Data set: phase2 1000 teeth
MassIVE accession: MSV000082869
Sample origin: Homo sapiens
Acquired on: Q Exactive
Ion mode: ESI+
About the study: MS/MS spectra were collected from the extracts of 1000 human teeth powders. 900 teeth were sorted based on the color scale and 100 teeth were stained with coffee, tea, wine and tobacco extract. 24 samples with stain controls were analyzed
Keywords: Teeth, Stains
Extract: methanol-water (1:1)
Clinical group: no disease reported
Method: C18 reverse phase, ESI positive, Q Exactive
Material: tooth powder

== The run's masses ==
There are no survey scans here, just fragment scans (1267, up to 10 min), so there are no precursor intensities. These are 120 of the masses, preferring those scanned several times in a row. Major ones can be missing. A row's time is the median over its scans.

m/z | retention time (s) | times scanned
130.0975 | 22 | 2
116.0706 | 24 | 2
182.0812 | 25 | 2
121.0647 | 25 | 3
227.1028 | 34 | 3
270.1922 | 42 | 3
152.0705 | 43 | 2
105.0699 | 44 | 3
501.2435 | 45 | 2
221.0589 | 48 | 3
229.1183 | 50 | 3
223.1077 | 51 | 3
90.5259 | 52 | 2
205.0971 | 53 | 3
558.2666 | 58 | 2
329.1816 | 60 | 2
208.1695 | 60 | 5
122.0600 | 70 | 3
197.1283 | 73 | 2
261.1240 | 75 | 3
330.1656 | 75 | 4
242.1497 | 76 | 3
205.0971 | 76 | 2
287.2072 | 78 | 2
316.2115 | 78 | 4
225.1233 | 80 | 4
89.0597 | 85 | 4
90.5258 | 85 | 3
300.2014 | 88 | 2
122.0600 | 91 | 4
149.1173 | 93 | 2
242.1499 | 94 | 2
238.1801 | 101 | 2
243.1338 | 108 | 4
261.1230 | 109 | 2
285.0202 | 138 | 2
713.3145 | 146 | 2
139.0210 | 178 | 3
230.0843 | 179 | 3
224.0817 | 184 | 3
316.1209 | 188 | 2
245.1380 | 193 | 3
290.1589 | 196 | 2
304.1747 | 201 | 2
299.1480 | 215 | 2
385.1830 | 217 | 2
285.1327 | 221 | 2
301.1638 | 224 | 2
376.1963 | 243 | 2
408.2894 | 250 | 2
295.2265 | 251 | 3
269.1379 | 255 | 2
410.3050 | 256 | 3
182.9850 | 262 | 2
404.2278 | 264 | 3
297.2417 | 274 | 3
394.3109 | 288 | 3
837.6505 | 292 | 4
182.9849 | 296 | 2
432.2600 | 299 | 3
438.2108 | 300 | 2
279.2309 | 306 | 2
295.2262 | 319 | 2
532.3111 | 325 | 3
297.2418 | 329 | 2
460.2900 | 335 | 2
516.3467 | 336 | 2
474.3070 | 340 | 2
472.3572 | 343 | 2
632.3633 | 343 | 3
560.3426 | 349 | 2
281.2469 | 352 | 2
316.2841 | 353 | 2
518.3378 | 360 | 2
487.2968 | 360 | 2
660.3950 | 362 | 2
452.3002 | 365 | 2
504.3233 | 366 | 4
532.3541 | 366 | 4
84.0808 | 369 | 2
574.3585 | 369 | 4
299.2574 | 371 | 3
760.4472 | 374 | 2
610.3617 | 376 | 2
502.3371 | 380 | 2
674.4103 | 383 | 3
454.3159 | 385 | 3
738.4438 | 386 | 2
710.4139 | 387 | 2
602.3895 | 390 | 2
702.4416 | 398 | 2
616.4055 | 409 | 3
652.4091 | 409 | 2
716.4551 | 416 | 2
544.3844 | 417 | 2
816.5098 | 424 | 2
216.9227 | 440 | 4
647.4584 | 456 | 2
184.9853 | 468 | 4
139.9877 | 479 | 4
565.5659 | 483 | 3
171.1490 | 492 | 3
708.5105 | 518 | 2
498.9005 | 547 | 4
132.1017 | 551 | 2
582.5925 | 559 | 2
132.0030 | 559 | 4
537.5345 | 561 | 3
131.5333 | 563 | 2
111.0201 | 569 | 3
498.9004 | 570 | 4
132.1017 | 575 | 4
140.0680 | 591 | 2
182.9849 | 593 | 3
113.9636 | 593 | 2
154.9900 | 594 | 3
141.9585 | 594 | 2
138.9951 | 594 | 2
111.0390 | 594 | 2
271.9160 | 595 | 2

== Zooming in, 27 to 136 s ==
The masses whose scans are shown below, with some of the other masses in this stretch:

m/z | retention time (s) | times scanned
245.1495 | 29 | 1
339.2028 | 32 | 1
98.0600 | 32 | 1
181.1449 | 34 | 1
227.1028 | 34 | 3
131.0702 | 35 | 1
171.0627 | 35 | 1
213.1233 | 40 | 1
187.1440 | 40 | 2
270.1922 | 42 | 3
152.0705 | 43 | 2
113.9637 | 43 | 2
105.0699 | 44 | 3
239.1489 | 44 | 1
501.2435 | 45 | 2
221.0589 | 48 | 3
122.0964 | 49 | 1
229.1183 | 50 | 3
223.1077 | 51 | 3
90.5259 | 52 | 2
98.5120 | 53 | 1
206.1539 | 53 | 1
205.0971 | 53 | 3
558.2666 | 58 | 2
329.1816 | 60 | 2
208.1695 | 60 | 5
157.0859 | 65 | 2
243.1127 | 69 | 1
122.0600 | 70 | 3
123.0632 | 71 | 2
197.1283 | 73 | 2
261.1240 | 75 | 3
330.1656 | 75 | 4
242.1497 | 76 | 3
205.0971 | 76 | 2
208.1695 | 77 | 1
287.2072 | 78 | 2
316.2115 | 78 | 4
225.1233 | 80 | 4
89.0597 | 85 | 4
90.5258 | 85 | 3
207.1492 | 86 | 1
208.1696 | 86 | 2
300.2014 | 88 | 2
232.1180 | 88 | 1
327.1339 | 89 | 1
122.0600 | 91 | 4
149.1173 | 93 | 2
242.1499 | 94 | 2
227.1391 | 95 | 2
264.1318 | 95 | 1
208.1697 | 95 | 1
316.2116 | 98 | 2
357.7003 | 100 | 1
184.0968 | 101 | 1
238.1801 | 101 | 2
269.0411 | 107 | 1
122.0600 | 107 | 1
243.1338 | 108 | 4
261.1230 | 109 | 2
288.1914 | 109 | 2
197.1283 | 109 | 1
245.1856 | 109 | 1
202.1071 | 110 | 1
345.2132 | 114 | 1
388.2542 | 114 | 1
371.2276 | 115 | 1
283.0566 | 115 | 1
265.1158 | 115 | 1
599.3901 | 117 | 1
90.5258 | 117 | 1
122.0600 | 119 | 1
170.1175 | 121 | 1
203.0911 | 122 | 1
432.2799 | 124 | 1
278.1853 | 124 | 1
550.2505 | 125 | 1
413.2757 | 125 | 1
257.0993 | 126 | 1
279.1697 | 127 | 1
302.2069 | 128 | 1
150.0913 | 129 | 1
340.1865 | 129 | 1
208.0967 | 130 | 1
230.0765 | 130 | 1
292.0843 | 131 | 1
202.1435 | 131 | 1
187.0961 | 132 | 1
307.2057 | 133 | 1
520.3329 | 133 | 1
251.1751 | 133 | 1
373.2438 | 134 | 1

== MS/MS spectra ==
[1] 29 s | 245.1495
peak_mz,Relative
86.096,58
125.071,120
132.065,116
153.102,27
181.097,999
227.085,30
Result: Likely formula C11H20N2O4 ([M+H]+, ion C11H21N2O4+). Likely class: Carboxylic acids and derivatives.
Structure candidates for C11H20N2O4 [M+H]+, most likely first: CC(C)CC(N)C(=O)N1CC(O)CC1C(=O)O, p=0.10 | isoleucyl-hydroxyproline, CCC(C)C(N)C(=O)N1CC(O)CC1C(=O)O, p=0.07 | none of these, p=0.83
Assigned peaks: 181.097 C9H13N2O2+ | 132.065 C5H10NO3+ (loss of C6H11NO) | 125.071 C6H9N2O+ (loss of C5H12O3) | 86.096 C5H12N+ (loss of C6H9NO4)

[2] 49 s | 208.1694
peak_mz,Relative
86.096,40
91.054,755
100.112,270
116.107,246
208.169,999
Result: Ion formula C13H22NO+; adduct and structure open. Likely class: Benzene and substituted derivatives.
Structure candidates for C13H22NO [M]+, most likely first: C[N+](C)(CCCCO)Cc1ccccc1 (in silico), p=0.14 | CCC(O)C[N+](C)(C)Cc1ccccc1 (in silico), p=0.08 | none of these, p=0.78
Assigned peaks: 208.169 C13H22NO+ (precursor) | 116.107 C6H14NO+ (loss of C7H8) | 100.112 C6H14N+ (loss of C7H8O) | 91.054 C7H7+ (loss of C6H15NO) | 86.096 C5H12N+ (loss of C8H10O)

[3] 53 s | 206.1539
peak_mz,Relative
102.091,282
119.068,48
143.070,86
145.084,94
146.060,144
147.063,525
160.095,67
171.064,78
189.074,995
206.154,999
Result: Tentative composition C13H20NO+. Another ion of the same compound would help confirm this. Much of the strong signal is not assigned to this ion.

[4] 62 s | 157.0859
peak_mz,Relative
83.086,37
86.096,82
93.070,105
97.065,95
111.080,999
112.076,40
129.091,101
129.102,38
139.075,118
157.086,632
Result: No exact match. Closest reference: Sebacic acid, O=C(O)CCCCCCCCC(=O)O ([M+H-H2O]+ 185.1172), shifted by -28.0313 (-C2H4). Ion formula C8H13O3+. Treat the relationship as a lead only.
Assigned peaks: 157.086 C8H13O3+ (precursor) | 139.075 C8H11O2+ (loss of H2O) | 129.091 C7H13O2+ (loss of CO) | 111.080 C7H11O+ (loss of CH2O2) | 97.065 C6H9O+ (loss of C2H4O2) | 93.070 C7H9+ (loss of CH2O2 + H2O) | 83.086 C6H11+ (loss of C2H2O3)

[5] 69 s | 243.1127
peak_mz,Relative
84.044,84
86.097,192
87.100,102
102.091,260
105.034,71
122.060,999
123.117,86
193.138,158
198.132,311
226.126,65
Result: Tentative composition C14H15N2O2+.

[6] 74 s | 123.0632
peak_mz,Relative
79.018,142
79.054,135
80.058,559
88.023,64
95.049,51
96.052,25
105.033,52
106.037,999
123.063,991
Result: Ion formula C7H8NO+; adduct and structure open. What was isolated is the M+1 isotope of that ion.

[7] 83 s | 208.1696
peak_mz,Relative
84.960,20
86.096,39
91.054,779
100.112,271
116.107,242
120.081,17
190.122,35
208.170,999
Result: Ion formula C13H22NO+; adduct and structure open. Likely class: Benzene and substituted derivatives.
Structure candidates for C13H22NO [M]+, most likely first: C[N+](C)(CCCCO)Cc1ccccc1 (in silico), p=0.14 | CCC(O)C[N+](C)(C)Cc1ccccc1 (in silico), p=0.08 | none of these, p=0.78
Assigned peaks: 208.170 C13H22NO+ (precursor) | 116.107 C6H14NO+ (loss of C7H8) | 100.112 C6H14N+ (loss of C7H8O) | 91.054 C7H7+ (loss of C6H15NO) | 86.096 C5H12N+ (loss of C8H10O)

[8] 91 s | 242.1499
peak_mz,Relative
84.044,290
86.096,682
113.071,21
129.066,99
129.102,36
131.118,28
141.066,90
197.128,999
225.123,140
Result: [M+H]+ of C11H19N3O3; a weak lead is CC(C)CC1NC(=O)C(CCC(N)=O)NC1=O or something close to it.
Assigned peaks: 225.123 C11H17N2O3+ (loss of NH3) | 197.128 C10H17N2O2+ (loss of CH3NO) | 141.066 C6H9N2O2+ (loss of C5H11NO) | 129.066 C5H9N2O2+ (loss of C6H11NO) | 86.096 C5H12N+ (loss of C6H8N2O3) | 84.044 C4H6NO+ (loss of C7H14N2O2)

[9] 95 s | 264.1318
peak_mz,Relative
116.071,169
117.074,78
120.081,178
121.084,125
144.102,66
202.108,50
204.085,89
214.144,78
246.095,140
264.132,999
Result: Appears at about the same time as scan 8, and the two masses fit one molecule, C11H19N3O3, as [M+H]+ there and [M+Na]+ here. That would make the ion C11H19N3NaO3+.
Assigned peaks: 264.132 C11H19N3NaO3+ (precursor) | 202.108 C10H15N2NaO+• | 144.102 C7H14NO2+ (loss of C4H5N2NaO) | 120.081 C8H10N+ (loss of C3H9N2NaO3) | 116.071 C5H10NO2+ (loss of C6H9N2NaO)

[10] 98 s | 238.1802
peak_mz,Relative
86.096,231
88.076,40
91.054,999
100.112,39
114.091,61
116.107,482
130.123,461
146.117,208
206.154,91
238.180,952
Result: Likely formula C14H23NO2 ([M+H]+, ion C14H24NO2+). Likely class: Benzene and substituted derivatives.
Structure candidates for C14H23NO2 [M+H]+, most likely first: 1-methoxy-3-phenylmethoxy-N-propylpropan-2-amine, CCCNC(COC)COCc1ccccc1, p=0.18 | none of these, p=0.82
Assigned peaks: 238.180 C14H24NO2+ (precursor) | 206.154 C13H20NO+ (loss of CH4O) | 146.117 C7H16NO2+ (loss of C7H8) | 130.123 C7H16NO+ (loss of C7H8O) | 116.107 C6H14NO+ (loss of C8H10O) | 114.091 C6H12NO+ (loss of C8H12O) | 91.054 C7H7+ (loss of C7H17NO2) | 86.096 C5H12N+ (loss of C9H12O2)

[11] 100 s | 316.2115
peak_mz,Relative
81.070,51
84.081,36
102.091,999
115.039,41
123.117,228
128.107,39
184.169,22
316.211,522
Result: Likely formula C16H29NO5 ([M+H]+, ion C16H30NO5+). Likely class: Fatty Acyls.
Structure candidates for C16H29NO5 [M+H]+, most likely first: COC(=O)CCC(=O)OCCN1C(C)(C)CC(O)CC1(C)C, p=0.11 | CC1(C)CC(OC(=O)CCCC(=O)O)CC(C)(C)N1CCO (in silico), p=0.03 | COC(=O)CCC(=O)OC1CC(C)(C)N(CCO)C(C)(C)C1 (in silico), p=0.03 | none of these, p=0.83
Assigned peaks: 316.211 C16H30NO5+ (precursor) | 123.117 C9H15+ (loss of C7H15NO5) | 115.039 C5H7O3+ | 102.091 C5H12NO+ | 81.070 C6H9+

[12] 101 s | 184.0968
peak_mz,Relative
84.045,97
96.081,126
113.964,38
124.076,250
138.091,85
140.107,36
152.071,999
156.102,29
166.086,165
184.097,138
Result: Likely formula C9H13NO3 ([M+H]+, ion C9H14NO3+).
Assigned peaks: 184.097 C9H14NO3+ (precursor) | 166.086 C9H12NO2+ (loss of H2O) | 152.071 C8H10NO2+ (loss of CH4O) | 138.091 C8H12NO+ (loss of CH2O2) | 124.076 C7H10NO+ (loss of C2H4O2) | 96.081 C6H10N+ (loss of C3H4O3) | 84.045 C4H6NO+ (loss of C5H8O2)

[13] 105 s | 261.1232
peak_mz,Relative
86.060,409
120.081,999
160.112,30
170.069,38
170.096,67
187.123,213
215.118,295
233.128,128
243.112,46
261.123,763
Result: Level 3: C14H16N2O3 | [M+H]+ | cyclo(-L-Phe-D-6-Hyp) or isomer | O=C1C(Cc2ccccc2)NC(=O)C2(O)CCCN12. Compound class: Organic acids and derivatives > Carboxylic acids and derivatives.
Assigned peaks: 261.123 C14H17N2O3+ (precursor) | 215.118 C13H15N2O+ (loss of CH2O2) | 187.123 C12H15N2+ (loss of C2H2O3) | 170.096 C12H12N+ (loss of C2H5NO3) | 160.112 C11H14N+ (loss of C3H3NO3) | 120.081 C8H10N+ (loss of C6H7NO3) | 86.060 C4H8NO+ (loss of C10H9NO2)

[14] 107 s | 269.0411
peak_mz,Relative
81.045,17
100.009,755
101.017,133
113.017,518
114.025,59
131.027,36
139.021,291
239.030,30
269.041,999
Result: Likely formula C11H12N2O2S2 ([M+H]+, ion C11H13N2O2S2+).
Structure candidates for C11H12N2O2S2 [M+H]+, most likely first: CC(=O)N=c1sccn1CC(O)c1cccs1, p=0.20 | 3-[2-(benzenesulfonyl)ethyl]-1H-imidazole-2-thione, O=S(=O)(CCn1cc[nH]c1=S)c1ccccc1, p=0.10 | none of these, p=0.70
Assigned peaks: 269.041 C11H13N2O2S2+ (precursor) | 239.030 C10H11N2OS2+ (loss of CH2O) | 139.021 C7H7OS+ (loss of C4H6N2OS) | 131.027 C4H7N2OS+ (loss of C7H6OS) | 113.017 C4H5N2S+ (loss of C7H8O2S) | 101.017 C3H5N2S+ (loss of C8H8O2S)

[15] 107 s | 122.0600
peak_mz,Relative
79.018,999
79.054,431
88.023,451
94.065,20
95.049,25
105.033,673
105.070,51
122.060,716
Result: Ion formula C7H8NO+; adduct and structure open. Likely class: Benzene and substituted derivatives.
Assigned peaks: 122.060 C7H8NO+ (precursor) | 105.033 C7H5O+ (loss of NH3) | 79.054 C6H7+ (loss of HNCO) | 79.018 C5H3O+ (loss of C2H5N)

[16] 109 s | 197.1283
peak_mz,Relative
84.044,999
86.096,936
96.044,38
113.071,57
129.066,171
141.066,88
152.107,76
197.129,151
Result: Ion formula C10H17N2O2+; adduct and structure open. Likely class: Carboxylic acids and derivatives.
Assigned peaks: 197.129 C10H17N2O2+ (precursor) | 152.107 C9H14NO+ (loss of CH3NO) | 141.066 C6H9N2O2+ (loss of C4H8) | 129.066 C5H9N2O2+ (loss of C5H8) | 113.071 C5H9N2O+ (loss of C5H8O) | 86.096 C5H12N+ (loss of C5H5NO2) | 84.044 C4H6NO+ (loss of C6H11NO)

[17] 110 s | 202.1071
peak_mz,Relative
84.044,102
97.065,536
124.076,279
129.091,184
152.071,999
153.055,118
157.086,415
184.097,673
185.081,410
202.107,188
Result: Ion formula C9H16NO4+; adduct and structure open.
Assigned peaks: 202.107 C9H16NO4+ (precursor) | 185.081 C9H13O4+ (loss of NH3) | 184.097 C9H14NO3+ (loss of H2O) | 157.086 C8H13O3+ (loss of CH3NO) | 153.055 C8H9O3+ | 152.071 C8H10NO2+ | 129.091 C7H13O2+ (loss of C2H3NO2) | 124.076 C7H10NO+ (loss of C2H6O3) | 97.065 C6H9O+ (loss of C3H7NO3) | 84.044 C4H6NO+ (loss of C5H10O3)

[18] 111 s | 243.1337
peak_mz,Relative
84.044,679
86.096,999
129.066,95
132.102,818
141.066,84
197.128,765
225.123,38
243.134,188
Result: Ion formula C11H19N2O4+; adduct and structure open. Likely class: Carboxylic acids and derivatives.
Assigned peaks: 243.134 C11H19N2O4+ (precursor) | 197.128 C10H17N2O2+ (loss of CH2O2) | 141.066 C6H9N2O2+ (loss of C5H10O2) | 132.102 C6H14NO2+ (loss of C5H5NO2) | 129.066 C5H9N2O2+ (loss of C6H10O2) | 86.096 C5H12N+ (loss of C6H7NO4) | 84.044 C4H6NO+ (loss of C7H13NO3)

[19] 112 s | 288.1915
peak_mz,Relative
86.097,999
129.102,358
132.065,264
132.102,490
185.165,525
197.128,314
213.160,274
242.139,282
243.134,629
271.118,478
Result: Likely formula C13H25N3O4 ([M+H]+, ion C13H26N3O4+).
Assigned peaks: 243.134 C11H19N2O4+ (loss of C2H7N) | 242.139 C12H20NO4+ (loss of CH6N2) | 213.160 C11H21N2O2+ (loss of C2H5NO2) | 197.128 C10H17N2O2+ (loss of C3H9NO2) | 185.165 C10H21N2O+ (loss of C3H5NO3) | 132.102 C6H14NO2+ (loss of C7H12N2O2) | 132.065 C5H10NO3+ (loss of C8H16N2O) | 129.102 C6H13N2O+ (loss of C7H13NO3) | 86.097 C5H12N+

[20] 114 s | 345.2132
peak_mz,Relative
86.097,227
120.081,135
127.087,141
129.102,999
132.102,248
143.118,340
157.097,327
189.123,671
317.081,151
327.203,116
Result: Likely formula C15H28N4O5 ([M+H]+, ion C15H29N4O5+). Likely class: Polypeptides.
Assigned peaks: 327.203 C15H27N4O4+ (loss of H2O) | 189.123 C8H17N2O3+ (loss of C7H12N2O2) | 157.097 C7H13N2O2+ (loss of C8H16N2O3) | 143.118 C7H15N2O+ | 132.102 C6H14NO2+ | 129.102 C6H13N2O+ | 127.087 C6H11N2O+ | 120.081 C8H10N+ | 86.097 C5H12N+

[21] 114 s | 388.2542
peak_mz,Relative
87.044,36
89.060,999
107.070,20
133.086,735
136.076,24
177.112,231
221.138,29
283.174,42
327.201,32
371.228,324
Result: C16H34O9, seen as [M+NH4]+; assigned to Octaethylene glycol, OCCOCCOCCOCCOCCOCCOCCOCCO. Likely class: Organooxygen compounds.
Structure candidates for C16H34O9 [M+NH4]+, most likely first: Octaethylene glycol, OCCOCCOCCOCCOCCOCCOCCOCCO, p=0.91 | none of these, p=0.09
Assigned peaks: 371.228 C16H35O9+ (loss of NH3) | 283.174 C12H27O7+ (*OCCOCCOCCOCCOCCOCCO) | 177.112 C8H17O4+ (*CCOCCOCCOCCO) | 133.086 C6H13O3+ (*CCOCCOCCO) | 89.060 C4H9O2+ (*CCOCCO)

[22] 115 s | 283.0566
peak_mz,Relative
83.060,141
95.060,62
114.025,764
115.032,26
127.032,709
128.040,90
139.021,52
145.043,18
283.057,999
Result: Likely formula C12H14N2O2S2 ([M+H]+, ion C12H15N2O2S2+).
Structure candidates for C12H14N2O2S2 [M+H]+, most likely first: 1,3-dimethyl-4-(4-methylphenyl)sulfonylimidazole-2-thione, Cc1ccc(S(=O)(=O)c2cn(C)c(=S)n2C)cc1, p=0.12 | none of these, p=0.88
Assigned peaks: 283.057 C12H15N2O2S2+ (precursor) | 139.021 C7H7OS+ (loss of C5H8N2OS) | 127.032 C5H7N2S+ (loss of C7H8O2S) | 95.060 C5H7N2+ (loss of C7H8O2S2) | 83.060 C4H7N2+ (loss of C8H8O2S2)

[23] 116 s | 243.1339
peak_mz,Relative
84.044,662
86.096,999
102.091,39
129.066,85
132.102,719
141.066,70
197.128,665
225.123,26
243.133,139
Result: Likely formula C11H18N2O4 ([M+H]+, ion C11H19N2O4+). Likely class: Carboxylic acids and derivatives.
Structure candidates for C11H18N2O4 [M+H]+, most likely first: 3-(5-butan-2-yl-3,6-dioxopiperazin-2-yl)propanoic acid, CCC(C)C1NC(=O)C(CCC(=O)O)NC1=O, p=0.07 | PyroglutamylIsoleucine, CCC(C)C(NC(=O)C1CCC(=O)N1)C(=O)O, p=0.06 | Pyroglutamylleucine, CC(C)CC(NC(=O)C1CCC(=O)N1)C(=O)O, p=0.05 | none of these, p=0.82
Assigned peaks: 243.133 C11H19N2O4+ (precursor) | 197.128 C10H17N2O2+ (loss of CH2O2) | 141.066 C6H9N2O2+ (loss of C5H10O2) | 132.102 C6H14NO2+ (loss of C5H5NO2) | 129.066 C5H9N2O2+ (loss of C6H10O2) | 86.096 C5H12N+ (loss of C6H7NO4) | 84.044 C4H6NO+ (loss of C7H13NO3)

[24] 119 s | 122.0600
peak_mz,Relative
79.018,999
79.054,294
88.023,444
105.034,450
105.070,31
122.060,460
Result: Ion formula C7H8NO+; adduct and structure open.
Assigned peaks: 122.060 C7H8NO+ (precursor) | 105.034 C7H5O+ (loss of NH3) | 79.054 C6H7+ (loss of HNCO) | 79.018 C5H3O+ (loss of C2H5N)

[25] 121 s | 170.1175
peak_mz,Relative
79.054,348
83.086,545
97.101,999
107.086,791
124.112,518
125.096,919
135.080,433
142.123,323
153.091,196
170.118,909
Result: Ion formula C9H16NO2+; adduct and structure open.
Structure candidates for C9H17NO3 [M+H-H2O]+, most likely first: 9-amino-9-oxononanoic acid, NC(=O)CCCCCCCC(=O)O, p=0.10 | none of these, p=0.90
Assigned peaks: 170.118 C9H16NO2+ (precursor) | 153.091 C9H13O2+ (loss of NH3) | 142.123 C8H16NO+ (loss of CO) | 135.080 C9H11O+ (loss of H2O + NH3) | 125.096 C8H13O+ (loss of CH3NO) | 124.112 C8H14N+ (loss of CH2O2) | 107.086 C8H11+ (loss of CH5NO2) | 97.101 C7H13+ (loss of C2H3NO2) | 83.086 C6H11+ (loss of C3H5NO2) | 79.054 C6H7+ (loss of C3H9NO2)

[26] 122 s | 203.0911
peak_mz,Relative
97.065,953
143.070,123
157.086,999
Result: Likely formula C9H14O5 ([M+H]+, ion C9H15O5+).
Structure candidates for C9H14O5 [M+H]+, most likely first: 5-oxononanedioic acid, O=C(O)CCCC(=O)CCCC(=O)O, p=0.07 | 5-(3-methoxy-3-oxopropyl)oxolane-2-carboxylic acid, COC(=O)CCC1CCC(C(=O)O)O1, p=0.05 | none of these, p=0.88
Assigned peaks: 157.086 C8H13O3+ (loss of CH2O2) | 143.070 C7H11O3+ (loss of C2H4O2) | 97.065 C6H9O+ (loss of C3H6O4)

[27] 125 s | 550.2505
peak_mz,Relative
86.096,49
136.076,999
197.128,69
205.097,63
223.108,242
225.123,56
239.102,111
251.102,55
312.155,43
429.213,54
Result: Likely formula C25H35N5O9 ([M+H]+, ion C25H36N5O9+).
Structure candidates for C25H35N5O9 [M+H]+, most likely first: CC(C)CC(NC(=O)C1CCC(=O)N1)C(=O)NC(CO)C(=O)NC(Cc1ccc(O)cc1)C(=O)NCC(=O)O (in silico), p=0.12 | CCC(C)C(NC(=O)C1CCC(=O)N1)C(=O)NC(CO)C(=O)NC(Cc1ccc(O)cc1)C(=O)NCC(=O)O (in silico), p=0.04 | none of these, p=0.84
Assigned peaks: 312.155 C14H22N3O5+ | 251.102 C12H15N2O4+ | 239.102 C11H15N2O4+ | 225.123 C11H17N2O3+ | 223.108 C11H15N2O3+ | 205.097 C11H13N2O2+ | 197.128 C10H17N2O2+ | 136.076 C8H10NO+ | 86.096 C5H12N+

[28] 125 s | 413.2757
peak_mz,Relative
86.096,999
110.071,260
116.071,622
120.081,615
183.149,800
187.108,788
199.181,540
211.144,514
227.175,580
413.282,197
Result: Likely formula C20H36N4O5 ([M+H]+, ion C20H37N4O5+). Likely class: Polypeptides.
Structure candidates for C20H36N4O5 [M+H]+, most likely first: CC(C)CC(N)C(=O)NC(CC(C)C)C(=O)NC(C)C(=O)N1CCCC1C(=O)O, p=0.18 | CCC(C)C(N)C(=O)NC(CC(C)C)C(=O)NC(C)C(=O)N1CCCC1C(=O)O, p=0.04 | CCC(C)C(NC(=O)C(N)CC(C)C)C(=O)NC(C)C(=O)N1CCCC1C(=O)O (in silico), p=0.04 | none of these, p=0.74
Assigned peaks: 227.175 C12H23N2O2+ (loss of C8H14N2O3) | 211.144 C11H19N2O2+ | 199.181 C11H23N2O+ | 187.108 C8H15N2O3+ | 183.149 C10H19N2O+ | 120.081 C8H10N+ | 116.071 C5H10NO2+ | 110.071 C5H8N3+ | 86.096 C5H12N+

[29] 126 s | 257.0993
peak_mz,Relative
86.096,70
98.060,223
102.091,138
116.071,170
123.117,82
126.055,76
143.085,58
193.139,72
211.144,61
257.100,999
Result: Fragments with one fitting formula: 143.085 C11H11+, 126.055 C6H8NO2+, 116.071 C5H10NO2+, 102.091 C5H12NO+, 98.060 C5H8NO+, 86.096 C5H12N+. Possible markers: 86.096 (leucine or isoleucine immonium).

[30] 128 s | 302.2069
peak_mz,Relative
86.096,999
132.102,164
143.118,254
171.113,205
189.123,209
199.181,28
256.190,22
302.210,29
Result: Likely formula C14H27N3O4 ([M+H]+, ion C14H28N3O4+).
Structure candidates for C14H27N3O4 [M+H]+, most likely first: CC(C)CC(N)C(=O)NCC(=O)NC(CC(C)C)C(=O)O, p=0.13 | Leu-Gly-Ile, CCC(C)C(NC(=O)CNC(=O)C(N)CC(C)C)C(=O)O, p=0.08 | Ile-Gly-Leu, CCC(C)C(N)C(=O)NCC(=O)NC(CC(C)C)C(=O)O, p=0.07 | Ile-Gly-Ile, CCC(C)C(N)C(=O)NCC(=O)NC(C(=O)O)C(C)CC, p=0.05 | none of these, p=0.67
Assigned peaks: 302.210 C14H28N3O4+ (precursor) | 189.123 C8H17N2O3+ (loss of C6H11NO) | 171.113 C8H15N2O2+ (loss of C6H13NO2) | 143.118 C7H15N2O+ (loss of C7H13NO3) | 132.102 C6H14NO2+ (loss of C8H14N2O2) | 86.096 C5H12N+

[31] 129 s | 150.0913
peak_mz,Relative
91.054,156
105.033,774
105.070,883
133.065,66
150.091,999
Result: Ion formula C9H12NO+; adduct and structure open.
Assigned peaks: 150.091 C9H12NO+ (precursor) | 133.065 C9H9O+ (loss of NH3) | 105.070 C8H9+ (loss of CH3NO) | 105.033 C7H5O+ (loss of C2H7N) | 91.054 C7H7+ (loss of C2H5NO)

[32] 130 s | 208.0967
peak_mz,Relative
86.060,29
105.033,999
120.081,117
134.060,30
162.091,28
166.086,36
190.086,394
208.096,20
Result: Likely formula C11H13NO3 ([M+H]+, ion C11H14NO3+).
Assigned peaks: 208.096 C11H14NO3+ (precursor) | 190.086 C11H12NO2+ (loss of H2O) | 120.081 C8H10N+ (loss of C3H4O3) | 105.033 C7H5O+ (loss of C4H9NO2)

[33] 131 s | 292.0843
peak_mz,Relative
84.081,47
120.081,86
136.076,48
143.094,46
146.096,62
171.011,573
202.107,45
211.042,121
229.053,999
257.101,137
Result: Tentative formulas, best first: C11H18NO6S+, score 0.85. The first would be C11H17NO6S as [M+H]+. If C11H18NO6S+: assigned ions: 229.053 C10H13O4S+, 211.042 C10H11O3S+, 202.107 C9H16NO4+, 171.011 C7H7O3S+, 146.096 C10H12N+, 136.076 C8H10NO+, 120.081 C8H10N+, 84.081 C5H10N+.

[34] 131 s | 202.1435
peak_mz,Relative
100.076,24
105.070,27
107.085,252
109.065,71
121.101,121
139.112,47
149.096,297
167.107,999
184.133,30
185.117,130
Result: Likely formula C10H16O3 ([M+NH4]+, ion C10H20NO3+). Likely class: Lactones.
Structure candidates for C10H16O3 [M+NH4]+, most likely first: CC(=O)CCCCC1CCC(=O)O1 (in silico), p=0.17 | CC(=O)CCC1CC(=O)OC1(C)C, p=0.03 | 6,6-dimethyl-5-(2-oxopropyl)oxan-2-one, CC(=O)CC1CCC(=O)OC1(C)C, p=0.03 | none of these, p=0.77
Assigned peaks: 185.117 C10H17O3+ (loss of NH3) | 167.107 C10H15O2+ (loss of H2O + NH3) | 149.096 C10H13O+ (loss of 2 H2O + NH3) | 139.112 C9H15O+ (loss of CH5NO2) | 121.101 C9H13+ | 109.065 C7H9O+ | 107.085 C8H11+

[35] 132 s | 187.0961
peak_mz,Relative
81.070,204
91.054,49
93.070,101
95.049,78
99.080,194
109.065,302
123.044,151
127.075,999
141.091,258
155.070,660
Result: Level 3: related to the [M+H]+ ion of 2,6-Dimethoxy-4-methylphenol, COc1cc(C)cc(OC)c1O, with +H2O (+18.0106 Da). Ion formula C9H15O4+. Treat the relationship as a lead only.
Assigned peaks: 155.070 C8H11O3+ (loss of CH4O) | 127.075 C7H11O2+ (loss of C2H4O2) | 109.065 C7H9O+ (loss of C2H6O3) | 99.080 C6H11O+ (loss of C3H4O3) | 95.049 C6H7O+ (loss of C3H8O3) | 91.054 C7H7+ | 81.070 C6H9+ (loss of C3H6O4)

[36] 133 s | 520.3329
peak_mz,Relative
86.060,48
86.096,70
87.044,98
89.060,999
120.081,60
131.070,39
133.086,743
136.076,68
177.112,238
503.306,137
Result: Ion formula C22H50NO12+; adduct and structure open. Likely class: Organooxygen compounds.
Assigned peaks: 503.306 C22H47O12+ (loss of NH3) | 177.112 C8H17O4+ | 133.086 C6H13O3+ | 89.060 C4H9O2+ | 87.044 C4H7O2+

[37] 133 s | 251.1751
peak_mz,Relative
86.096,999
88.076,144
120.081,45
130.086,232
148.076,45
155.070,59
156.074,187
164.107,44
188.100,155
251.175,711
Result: Formula C14H22N2O2, ion [M+H]+. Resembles Lidocaine-N-Oxide (CC[N+]([O-])(CC)CC(=O)Nc1c(C)cccc1C) but not peak for peak; possibly an isomer.
Assigned peaks: 251.175 C14H23N2O2+ (precursor) | 164.107 C10H14NO+ (loss of C4H9NO) | 148.076 C9H10NO+ (loss of C5H13NO) | 130.086 C6H12NO2+ (loss of C8H11N) | 120.081 C8H10N+ (loss of C6H13NO2) | 88.076 C4H10NO+ (loss of C10H13NO) | 86.096 C5H12N+ (loss of C9H11NO2)

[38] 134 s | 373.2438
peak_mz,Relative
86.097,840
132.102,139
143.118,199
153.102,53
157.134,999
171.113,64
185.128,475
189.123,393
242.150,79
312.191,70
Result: Likely formula C17H32N4O5 ([M+H]+, ion C17H33N4O5+). Likely class: Polypeptides.
Assigned peaks: 312.191 C15H26N3O4+ (loss of C2H7NO) | 242.150 C11H20N3O3+ (loss of C6H13NO2) | 189.123 C8H17N2O3+ (loss of C9H16N2O2) | 185.128 C9H17N2O2+ (loss of C8H16N2O3) | 171.113 C8H15N2O2+ | 157.134 C8H17N2O+ | 153.102 C8H13N2O+ | 143.118 C7H15N2O+ | 132.102 C6H14NO2+ | 86.097 C5H12N+

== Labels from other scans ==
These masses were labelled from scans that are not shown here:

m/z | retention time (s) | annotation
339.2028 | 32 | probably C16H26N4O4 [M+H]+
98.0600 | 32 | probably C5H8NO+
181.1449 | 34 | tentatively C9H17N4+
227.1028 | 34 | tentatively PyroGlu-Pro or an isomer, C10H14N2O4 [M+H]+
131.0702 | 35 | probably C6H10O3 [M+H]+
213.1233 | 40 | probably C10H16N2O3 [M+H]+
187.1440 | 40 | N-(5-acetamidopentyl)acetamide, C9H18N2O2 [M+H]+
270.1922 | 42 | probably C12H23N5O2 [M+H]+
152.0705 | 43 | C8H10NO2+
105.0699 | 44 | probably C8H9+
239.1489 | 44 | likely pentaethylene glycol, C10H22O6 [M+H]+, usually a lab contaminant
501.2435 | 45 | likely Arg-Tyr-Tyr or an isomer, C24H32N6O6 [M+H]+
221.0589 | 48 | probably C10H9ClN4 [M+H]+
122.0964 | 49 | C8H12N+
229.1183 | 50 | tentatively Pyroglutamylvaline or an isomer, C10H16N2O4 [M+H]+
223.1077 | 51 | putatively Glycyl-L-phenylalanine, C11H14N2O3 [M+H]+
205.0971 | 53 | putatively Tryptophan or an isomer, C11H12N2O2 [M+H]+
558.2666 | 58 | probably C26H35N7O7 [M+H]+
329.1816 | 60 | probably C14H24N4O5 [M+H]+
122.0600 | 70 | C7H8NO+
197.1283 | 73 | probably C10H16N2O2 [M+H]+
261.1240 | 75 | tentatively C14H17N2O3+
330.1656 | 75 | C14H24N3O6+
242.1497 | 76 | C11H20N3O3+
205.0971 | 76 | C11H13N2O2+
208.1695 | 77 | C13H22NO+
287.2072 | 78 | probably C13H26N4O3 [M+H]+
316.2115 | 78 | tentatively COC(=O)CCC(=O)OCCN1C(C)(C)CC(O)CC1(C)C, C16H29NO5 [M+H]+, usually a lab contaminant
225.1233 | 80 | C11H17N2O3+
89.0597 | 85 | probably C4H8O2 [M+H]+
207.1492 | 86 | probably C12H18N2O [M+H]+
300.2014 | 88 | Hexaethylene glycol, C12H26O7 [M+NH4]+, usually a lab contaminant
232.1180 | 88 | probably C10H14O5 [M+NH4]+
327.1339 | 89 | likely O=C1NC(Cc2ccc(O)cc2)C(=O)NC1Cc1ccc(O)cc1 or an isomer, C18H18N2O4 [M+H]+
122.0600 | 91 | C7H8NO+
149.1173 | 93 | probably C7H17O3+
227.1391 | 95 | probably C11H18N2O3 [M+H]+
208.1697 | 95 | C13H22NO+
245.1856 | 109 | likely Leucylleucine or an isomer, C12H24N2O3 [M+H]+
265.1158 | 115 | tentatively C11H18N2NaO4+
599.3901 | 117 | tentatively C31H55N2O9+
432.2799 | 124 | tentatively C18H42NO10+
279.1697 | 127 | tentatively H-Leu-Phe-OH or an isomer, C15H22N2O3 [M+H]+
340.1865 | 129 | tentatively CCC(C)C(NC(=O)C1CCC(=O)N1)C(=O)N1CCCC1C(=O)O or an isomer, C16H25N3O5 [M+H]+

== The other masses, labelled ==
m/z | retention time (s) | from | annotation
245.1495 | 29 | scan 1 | probably C11H20N2O4 [M+H]+
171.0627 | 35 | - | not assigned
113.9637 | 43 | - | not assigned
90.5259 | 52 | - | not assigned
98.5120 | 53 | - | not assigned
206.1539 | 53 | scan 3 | tentatively C13H20NO+ (the spectrum may be mixed)
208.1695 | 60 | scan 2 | C13H22NO+
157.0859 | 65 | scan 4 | C8H13O3+
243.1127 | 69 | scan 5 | tentatively C14H15N2O2+
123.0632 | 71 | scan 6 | perhaps an isotope peak of C7H8NO+
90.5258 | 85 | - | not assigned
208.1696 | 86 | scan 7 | C13H22NO+
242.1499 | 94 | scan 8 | tentatively CC(C)CC1NC(=O)C(CCC(N)=O)NC1=O or an isomer, C11H19N3O3 [M+H]+
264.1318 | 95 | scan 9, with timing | probably [M+Na]+ of the molecule that gives 242.1499 (tentatively CC(C)CC1NC(=O)C(CCC(N)=O)NC1=O or an isomer)
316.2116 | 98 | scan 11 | probably C16H29NO5 [M+H]+
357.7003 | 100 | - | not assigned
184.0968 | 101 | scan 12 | probably C9H13NO3 [M+H]+
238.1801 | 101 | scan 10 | probably C14H23NO2 [M+H]+
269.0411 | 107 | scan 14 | probably C11H12N2O2S2 [M+H]+
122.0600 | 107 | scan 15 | C7H8NO+
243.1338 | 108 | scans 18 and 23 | probably C11H18N2O4 [M+H]+
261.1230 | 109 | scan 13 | tentatively cyclo(-L-Phe-D-6-Hyp) or an isomer, C14H16N2O3 [M+H]+
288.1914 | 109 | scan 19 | probably C13H25N3O4 [M+H]+
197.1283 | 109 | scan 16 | C10H17N2O2+
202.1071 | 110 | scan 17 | C9H16NO4+
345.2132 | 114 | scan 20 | probably C15H28N4O5 [M+H]+
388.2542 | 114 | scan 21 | Octaethylene glycol, C16H34O9 [M+NH4]+, usually a lab contaminant
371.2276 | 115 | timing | probably [M+H]+ of the molecule that gives 388.2542 (Octaethylene glycol), usually a lab contaminant
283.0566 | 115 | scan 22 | probably C12H14N2O2S2 [M+H]+
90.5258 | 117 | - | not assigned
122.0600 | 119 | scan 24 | C7H8NO+
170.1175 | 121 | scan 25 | C9H16NO2+
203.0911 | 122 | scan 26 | probably C9H14O5 [M+H]+
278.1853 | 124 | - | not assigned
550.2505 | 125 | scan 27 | probably C25H35N5O9 [M+H]+
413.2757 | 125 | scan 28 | probably C20H36N4O5 [M+H]+
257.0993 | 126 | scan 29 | not assigned
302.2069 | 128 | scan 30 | probably C14H27N3O4 [M+H]+
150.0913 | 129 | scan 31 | C9H12NO+
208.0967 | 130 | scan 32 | probably C11H13NO3 [M+H]+
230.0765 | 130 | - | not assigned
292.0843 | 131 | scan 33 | not assigned
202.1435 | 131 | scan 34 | probably C10H16O3 [M+NH4]+
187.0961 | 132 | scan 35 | C9H15O4+
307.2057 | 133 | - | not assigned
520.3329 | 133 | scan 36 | C22H50NO12+
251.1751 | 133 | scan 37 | tentatively Lidocaine-N-Oxide or an isomer, C14H22N2O2 [M+H]+
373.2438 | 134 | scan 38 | probably C17H32N4O5 [M+H]+

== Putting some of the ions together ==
- At 94 s, 2 masses probably come from one molecule, tentatively CC(C)CC1NC(=O)C(CCC(N)=O)NC1=O or an isomer (C11H19N3O3): 242.1499 [M+H]+ and 264.1318 [M+Na]+.
- At 114 s, 2 masses probably come from one molecule, Octaethylene glycol (C16H34O9), usually a lab contaminant: 388.2542 [M+NH4]+ and 371.2276 [M+H]+.